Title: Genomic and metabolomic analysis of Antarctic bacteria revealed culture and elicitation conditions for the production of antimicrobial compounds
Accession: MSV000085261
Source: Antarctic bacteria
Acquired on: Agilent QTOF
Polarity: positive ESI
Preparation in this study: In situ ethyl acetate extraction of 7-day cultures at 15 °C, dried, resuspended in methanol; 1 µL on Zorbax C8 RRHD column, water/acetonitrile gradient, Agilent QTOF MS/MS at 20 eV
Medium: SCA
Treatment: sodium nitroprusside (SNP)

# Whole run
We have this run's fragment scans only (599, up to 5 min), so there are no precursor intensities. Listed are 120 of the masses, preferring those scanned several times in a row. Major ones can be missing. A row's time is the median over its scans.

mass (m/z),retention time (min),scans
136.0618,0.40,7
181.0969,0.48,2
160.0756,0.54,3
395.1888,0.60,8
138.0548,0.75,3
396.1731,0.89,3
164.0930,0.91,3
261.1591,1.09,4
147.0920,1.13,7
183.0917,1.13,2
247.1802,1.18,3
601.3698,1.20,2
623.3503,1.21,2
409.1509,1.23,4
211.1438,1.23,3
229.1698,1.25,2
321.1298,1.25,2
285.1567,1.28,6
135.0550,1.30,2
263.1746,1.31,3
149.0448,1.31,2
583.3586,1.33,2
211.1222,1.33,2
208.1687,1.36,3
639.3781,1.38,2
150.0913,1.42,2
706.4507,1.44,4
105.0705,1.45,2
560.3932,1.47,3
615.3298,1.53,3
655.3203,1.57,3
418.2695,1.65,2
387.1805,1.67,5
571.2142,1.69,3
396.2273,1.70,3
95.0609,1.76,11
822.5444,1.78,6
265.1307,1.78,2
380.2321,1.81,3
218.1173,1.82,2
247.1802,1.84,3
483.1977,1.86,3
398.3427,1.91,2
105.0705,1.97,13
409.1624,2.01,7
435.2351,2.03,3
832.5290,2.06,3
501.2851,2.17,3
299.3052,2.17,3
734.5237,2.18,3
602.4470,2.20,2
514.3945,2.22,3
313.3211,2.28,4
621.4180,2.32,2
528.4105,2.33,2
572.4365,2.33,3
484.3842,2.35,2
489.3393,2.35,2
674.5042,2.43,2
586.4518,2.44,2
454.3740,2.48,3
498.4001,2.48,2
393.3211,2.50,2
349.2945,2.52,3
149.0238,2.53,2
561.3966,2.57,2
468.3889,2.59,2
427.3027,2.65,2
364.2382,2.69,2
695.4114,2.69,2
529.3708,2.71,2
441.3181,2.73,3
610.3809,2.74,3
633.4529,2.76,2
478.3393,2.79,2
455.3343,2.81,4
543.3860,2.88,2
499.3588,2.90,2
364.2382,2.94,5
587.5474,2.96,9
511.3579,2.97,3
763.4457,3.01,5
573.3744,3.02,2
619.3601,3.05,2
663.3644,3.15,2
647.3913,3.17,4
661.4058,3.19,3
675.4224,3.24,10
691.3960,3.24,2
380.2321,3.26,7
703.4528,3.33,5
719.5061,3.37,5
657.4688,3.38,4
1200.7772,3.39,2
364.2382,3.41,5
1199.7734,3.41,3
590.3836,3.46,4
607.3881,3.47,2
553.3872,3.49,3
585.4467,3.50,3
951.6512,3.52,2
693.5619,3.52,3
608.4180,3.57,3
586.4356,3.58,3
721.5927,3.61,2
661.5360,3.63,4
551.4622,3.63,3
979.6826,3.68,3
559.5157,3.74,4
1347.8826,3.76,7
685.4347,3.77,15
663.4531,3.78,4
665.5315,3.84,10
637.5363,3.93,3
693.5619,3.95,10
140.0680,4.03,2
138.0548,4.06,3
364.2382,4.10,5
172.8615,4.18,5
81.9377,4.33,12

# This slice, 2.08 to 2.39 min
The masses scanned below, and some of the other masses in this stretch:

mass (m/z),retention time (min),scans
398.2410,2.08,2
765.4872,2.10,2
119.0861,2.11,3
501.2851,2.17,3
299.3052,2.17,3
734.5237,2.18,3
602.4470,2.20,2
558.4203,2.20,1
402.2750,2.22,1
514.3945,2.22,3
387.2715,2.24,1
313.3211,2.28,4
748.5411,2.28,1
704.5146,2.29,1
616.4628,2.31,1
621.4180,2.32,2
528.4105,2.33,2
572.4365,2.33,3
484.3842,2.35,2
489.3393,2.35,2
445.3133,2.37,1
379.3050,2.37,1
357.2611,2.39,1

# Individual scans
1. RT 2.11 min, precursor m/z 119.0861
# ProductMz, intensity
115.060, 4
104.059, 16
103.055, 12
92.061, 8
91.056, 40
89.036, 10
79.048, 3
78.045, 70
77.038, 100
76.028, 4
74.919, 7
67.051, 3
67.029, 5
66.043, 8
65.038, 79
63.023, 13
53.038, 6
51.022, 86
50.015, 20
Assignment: Ion formula C9H11+; adduct and structure open. Estimated probability 0.99.
Peak formulas, by exact mass: 51.022: C4H3+ loss of C5H8; 53.038: C4H5+ loss of C5H6; 63.023: C5H3+ loss of C4H8; 65.038: C5H5+ loss of C4H6; 77.038: C6H5+ loss of C3H6; 103.055: C8H7+ loss of CH4

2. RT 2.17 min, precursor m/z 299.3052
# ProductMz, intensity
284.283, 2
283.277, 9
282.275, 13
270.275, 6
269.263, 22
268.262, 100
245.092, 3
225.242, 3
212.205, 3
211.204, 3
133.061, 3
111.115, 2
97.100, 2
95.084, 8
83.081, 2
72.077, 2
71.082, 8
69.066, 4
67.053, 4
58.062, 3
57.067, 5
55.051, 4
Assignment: Ion formula C18H39N2O+; adduct and structure open. This scan alone may not settle the call. Estimated probability 0.98.
Peak formulas, by exact mass: 67.053: C5H7+; 95.084: C7H11+; 268.262: C17H34NO+ loss of CH5N; 282.275: C18H36NO+ loss of NH3

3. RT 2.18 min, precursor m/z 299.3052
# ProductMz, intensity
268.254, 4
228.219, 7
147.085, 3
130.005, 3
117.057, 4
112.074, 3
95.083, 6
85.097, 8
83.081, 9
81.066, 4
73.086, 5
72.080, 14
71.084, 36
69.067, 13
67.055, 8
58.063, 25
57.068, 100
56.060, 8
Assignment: Ion formula C18H39N2O+; adduct and structure open. Estimated probability 1.00.
Peak formulas, by exact mass: 57.068: C4H9+; 58.063: C3H8N+; 67.055: C5H7+; 71.084: C5H11+; 72.080: C4H10N+

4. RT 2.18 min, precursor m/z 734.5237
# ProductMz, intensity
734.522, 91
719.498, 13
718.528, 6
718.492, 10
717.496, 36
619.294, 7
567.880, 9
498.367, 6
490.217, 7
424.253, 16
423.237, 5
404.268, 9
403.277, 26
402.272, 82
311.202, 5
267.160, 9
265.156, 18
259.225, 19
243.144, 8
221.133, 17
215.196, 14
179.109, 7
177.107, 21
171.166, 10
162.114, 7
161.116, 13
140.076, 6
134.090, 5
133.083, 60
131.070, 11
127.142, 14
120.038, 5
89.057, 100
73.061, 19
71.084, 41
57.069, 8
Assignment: Best ion formula, uncertain: C35H76NO14+. This scan alone may not settle the call.

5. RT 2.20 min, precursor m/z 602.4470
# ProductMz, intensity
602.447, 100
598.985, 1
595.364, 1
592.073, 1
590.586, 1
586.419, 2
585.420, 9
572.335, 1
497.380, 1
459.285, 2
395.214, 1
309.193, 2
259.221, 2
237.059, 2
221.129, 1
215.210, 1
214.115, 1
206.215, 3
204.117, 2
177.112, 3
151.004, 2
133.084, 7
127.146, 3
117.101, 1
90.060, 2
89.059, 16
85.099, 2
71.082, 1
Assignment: Tentatively CCCCCCCCCOCCOCCOCCOCCOCCOCCOCCOCCOCCOCCO (C29H60O11, [M+NH4]+). Estimated probability 0.60. Class: Organooxygen compounds.
Ranked candidates for C29H60O11 [M+NH4]+: CCCCCCCCCOCCOCCOCCOCCOCCOCCOCCOCCOCCOCCO: 0.60; none of these: 0.40
Peak formulas, by exact mass: 85.099: C6H13+; 89.059: C4H9O2+; 133.084: C6H13O3+; 177.112: C8H17O4+; 237.059: C8H13O8+; 585.420: C29H61O11+ loss of NH3; 586.419: C28H60NO11+ loss of CH4; 602.447: precursor

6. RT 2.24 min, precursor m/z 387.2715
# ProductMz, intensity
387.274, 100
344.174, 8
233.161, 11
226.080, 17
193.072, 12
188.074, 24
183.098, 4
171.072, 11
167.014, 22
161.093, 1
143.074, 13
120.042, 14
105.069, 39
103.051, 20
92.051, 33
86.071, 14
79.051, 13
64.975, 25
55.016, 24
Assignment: Ion formula C19H40NaO6+; adduct and structure open. This ion alone may not settle the call.

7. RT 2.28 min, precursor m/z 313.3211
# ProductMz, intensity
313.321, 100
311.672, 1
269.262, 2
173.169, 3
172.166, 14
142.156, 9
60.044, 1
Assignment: Ion formula C19H41N2O+; adduct and structure open. This scan alone may not settle the call.

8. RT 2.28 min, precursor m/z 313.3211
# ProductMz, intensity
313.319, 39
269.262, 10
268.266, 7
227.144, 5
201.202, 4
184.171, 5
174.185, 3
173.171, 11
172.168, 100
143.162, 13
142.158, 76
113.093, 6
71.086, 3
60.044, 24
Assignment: Ion C19H41N2O+, likely [M+H]+ of C19H40N2O; structure open. Estimated probability 0.96. Class: Carboxylic acids and derivatives.
Ranked candidates for C19H40N2O [M+H]+: CCCCCCCCNCCC(=O)NCCCCCCCC (in silico): 0.16; none of these: 0.84
Peak formulas, by exact mass: 60.044: C2H6NO+; 142.158: C9H20N+; 172.168: C10H22NO+; 313.319: precursor

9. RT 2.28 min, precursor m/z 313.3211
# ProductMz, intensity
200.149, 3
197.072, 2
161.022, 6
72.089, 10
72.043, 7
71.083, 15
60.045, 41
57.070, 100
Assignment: Ion C19H41N2O+, likely [M+H]+ of C19H40N2O; structure open. Estimated probability 0.74.
Peak formulas, by exact mass: 57.070: C4H9+; 60.045: C2H6NO+; 72.043: C3H6NO+

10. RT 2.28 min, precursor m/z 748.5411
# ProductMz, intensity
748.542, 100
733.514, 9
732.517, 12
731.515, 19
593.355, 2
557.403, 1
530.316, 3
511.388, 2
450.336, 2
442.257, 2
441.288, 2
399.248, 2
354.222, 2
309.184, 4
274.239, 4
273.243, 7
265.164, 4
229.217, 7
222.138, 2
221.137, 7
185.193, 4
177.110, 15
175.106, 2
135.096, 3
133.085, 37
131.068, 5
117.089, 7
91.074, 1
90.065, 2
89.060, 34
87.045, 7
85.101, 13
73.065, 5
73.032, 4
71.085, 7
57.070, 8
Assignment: Ion C36H78NO14+, likely [M+NH4]+ of C36H74O14; structure open. Estimated probability 0.91.
Ranked candidates for C36H74O14 [M+NH4]+: CCCCCCCCCCOCCOCCOCCOCCOCCOCCOCCOCCOCCOCCOCCOCCOCCO: 0.46; none of these: 0.54
Peak formulas, by exact mass: 57.070: C4H9+; 71.085: C5H11+; 73.065: C4H9O+; 85.101: C6H13+; 87.045: C4H7O2+; 89.060: C4H9O2+; 117.089: C6H13O2+; 131.068: C6H11O3+; 133.085: C6H13O3+; 221.137: C10H21O5+; 229.217: C14H29O2+; 265.164: C12H25O6+; 273.243: C16H33O3+; 274.239: C15H32NO3+; 309.184: C21H25O2+; 354.222: C26H28N+; 399.248: C25H35O4+; 731.515: C36H75O14+ loss of NH3; 748.542: precursor

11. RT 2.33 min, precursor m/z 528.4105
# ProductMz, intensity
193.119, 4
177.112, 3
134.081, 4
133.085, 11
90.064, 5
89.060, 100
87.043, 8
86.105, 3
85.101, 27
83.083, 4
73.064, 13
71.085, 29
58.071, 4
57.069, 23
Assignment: [M+NH4]+ of C26H54O9; a weak lead is CCCCCCCCCCOCCOCCOCCOCCOCCOCCOCCOCCO or something close to it. Estimated probability 0.69.
Peak formulas, by exact mass: 57.069: C4H9+; 71.085: C5H11+; 73.064: C4H9O+; 85.101: C6H13+; 87.043: C4H7O2+; 89.060: C4H9O2+; 133.085: C6H13O3+

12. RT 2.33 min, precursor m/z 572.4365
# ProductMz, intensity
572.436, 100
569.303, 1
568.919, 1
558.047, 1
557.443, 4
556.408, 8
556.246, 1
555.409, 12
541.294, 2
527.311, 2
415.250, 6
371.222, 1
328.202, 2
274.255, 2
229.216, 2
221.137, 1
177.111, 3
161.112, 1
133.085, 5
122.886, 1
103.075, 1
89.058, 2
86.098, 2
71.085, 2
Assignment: Best ion formula, uncertain: C28H62NO10+. Estimated probability 0.76.
Peak formulas, by exact mass: 71.085: C5H11+; 89.058: C4H9O2+; 103.075: C5H11O2+; 133.085: C6H13O3+; 177.111: C8H17O4+; 221.137: C10H21O5+; 229.216: C14H29O2+; 415.250: C18H39O10+; 555.409: C28H59O10+ loss of NH3; 556.408: C27H58NO10+ loss of CH4; 572.436: precursor

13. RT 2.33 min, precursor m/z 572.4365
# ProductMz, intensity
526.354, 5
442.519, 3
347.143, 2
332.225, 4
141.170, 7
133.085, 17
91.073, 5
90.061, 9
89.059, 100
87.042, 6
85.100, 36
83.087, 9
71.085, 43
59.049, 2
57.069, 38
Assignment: [M+NH4]+ of C28H58O10; a weak lead is CCCCCCCCCCOCCOCCOCCOCCOCCOCCOCCOCCOCCO or something close to it. Estimated probability 0.51.
Peak formulas, by exact mass: 57.069: C4H9+; 71.085: C5H11+; 85.100: C6H13+; 89.059: C4H9O2+; 133.085: C6H13O3+

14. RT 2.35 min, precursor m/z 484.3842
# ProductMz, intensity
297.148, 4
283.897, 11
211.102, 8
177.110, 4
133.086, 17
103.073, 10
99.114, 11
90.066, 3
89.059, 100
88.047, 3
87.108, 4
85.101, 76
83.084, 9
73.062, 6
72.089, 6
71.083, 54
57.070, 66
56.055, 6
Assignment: Ion C24H54NO8+, likely [M+NH4]+ of C24H50O8; structure open. This scan alone may not settle the call. Estimated probability 0.89.
Ranked candidates for C24H50O8 [M+NH4]+: CCCCCCCCCCOCCOCCOCCOCCOCCOCCOCCO: 0.39; none of these: 0.61
Peak formulas, by exact mass: 57.070: C4H9+; 85.101: C6H13+; 89.059: C4H9O2+; 133.086: C6H13O3+; 177.110: C8H17O4+

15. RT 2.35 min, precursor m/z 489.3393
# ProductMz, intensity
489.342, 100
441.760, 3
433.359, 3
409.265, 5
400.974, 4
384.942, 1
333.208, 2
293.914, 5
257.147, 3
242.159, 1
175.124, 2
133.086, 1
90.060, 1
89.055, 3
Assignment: Comes out with scan 14, and together they fit one molecule, C24H50O8, as [M+NH4]+ there and [M+Na]+ here. That would make the ion C24H50NaO8+.

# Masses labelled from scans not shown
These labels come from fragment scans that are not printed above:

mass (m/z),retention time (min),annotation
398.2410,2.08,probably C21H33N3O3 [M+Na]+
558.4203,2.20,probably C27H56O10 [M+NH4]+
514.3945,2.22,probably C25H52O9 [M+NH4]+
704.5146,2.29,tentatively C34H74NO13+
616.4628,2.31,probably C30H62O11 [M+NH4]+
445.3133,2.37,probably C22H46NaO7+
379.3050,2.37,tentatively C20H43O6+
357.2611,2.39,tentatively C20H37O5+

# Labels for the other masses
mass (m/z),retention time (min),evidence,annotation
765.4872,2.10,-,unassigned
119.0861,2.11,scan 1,C9H11+
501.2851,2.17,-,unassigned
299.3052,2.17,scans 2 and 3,probably C18H39N2O+
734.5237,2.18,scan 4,tentatively C35H76NO14+
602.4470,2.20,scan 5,"tentatively CCCCCCCCCOCCOCCOCCOCCOCCOCCOCCOCCOCCOCCO, C29H60O11 [M+NH4]+, usually a lab contaminant"
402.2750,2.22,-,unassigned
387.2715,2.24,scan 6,probably C19H40NaO6+
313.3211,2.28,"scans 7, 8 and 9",probably C19H40N2O [M+H]+
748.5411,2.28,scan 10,probably C36H74O14 [M+NH4]+
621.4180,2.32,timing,probably [M+Na]+ of the molecule that gives 616.4628 (C30H62O11)
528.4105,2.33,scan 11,"tentatively CCCCCCCCCCOCCOCCOCCOCCOCCOCCOCCOCCO or an isomer, C26H54O9 [M+NH4]+, usually a lab contaminant"
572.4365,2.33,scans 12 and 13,"tentatively CCCCCCCCCCOCCOCCOCCOCCOCCOCCOCCOCCOCCO or an isomer, C28H58O10 [M+NH4]+, usually a lab contaminant"
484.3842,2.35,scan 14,probably C24H50O8 [M+NH4]+
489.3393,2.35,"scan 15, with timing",probably [M+Na]+ of the molecule that gives 484.3842 (C24H50O8)

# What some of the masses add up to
- At 2.31 min, 2 masses probably come from one molecule, C30H62O11: 616.4628 [M+NH4]+ and 621.4180 [M+Na]+.
- At 2.35 min, 2 masses probably come from one molecule, C24H50O8: 484.3842 [M+NH4]+ and 489.3393 [M+Na]+.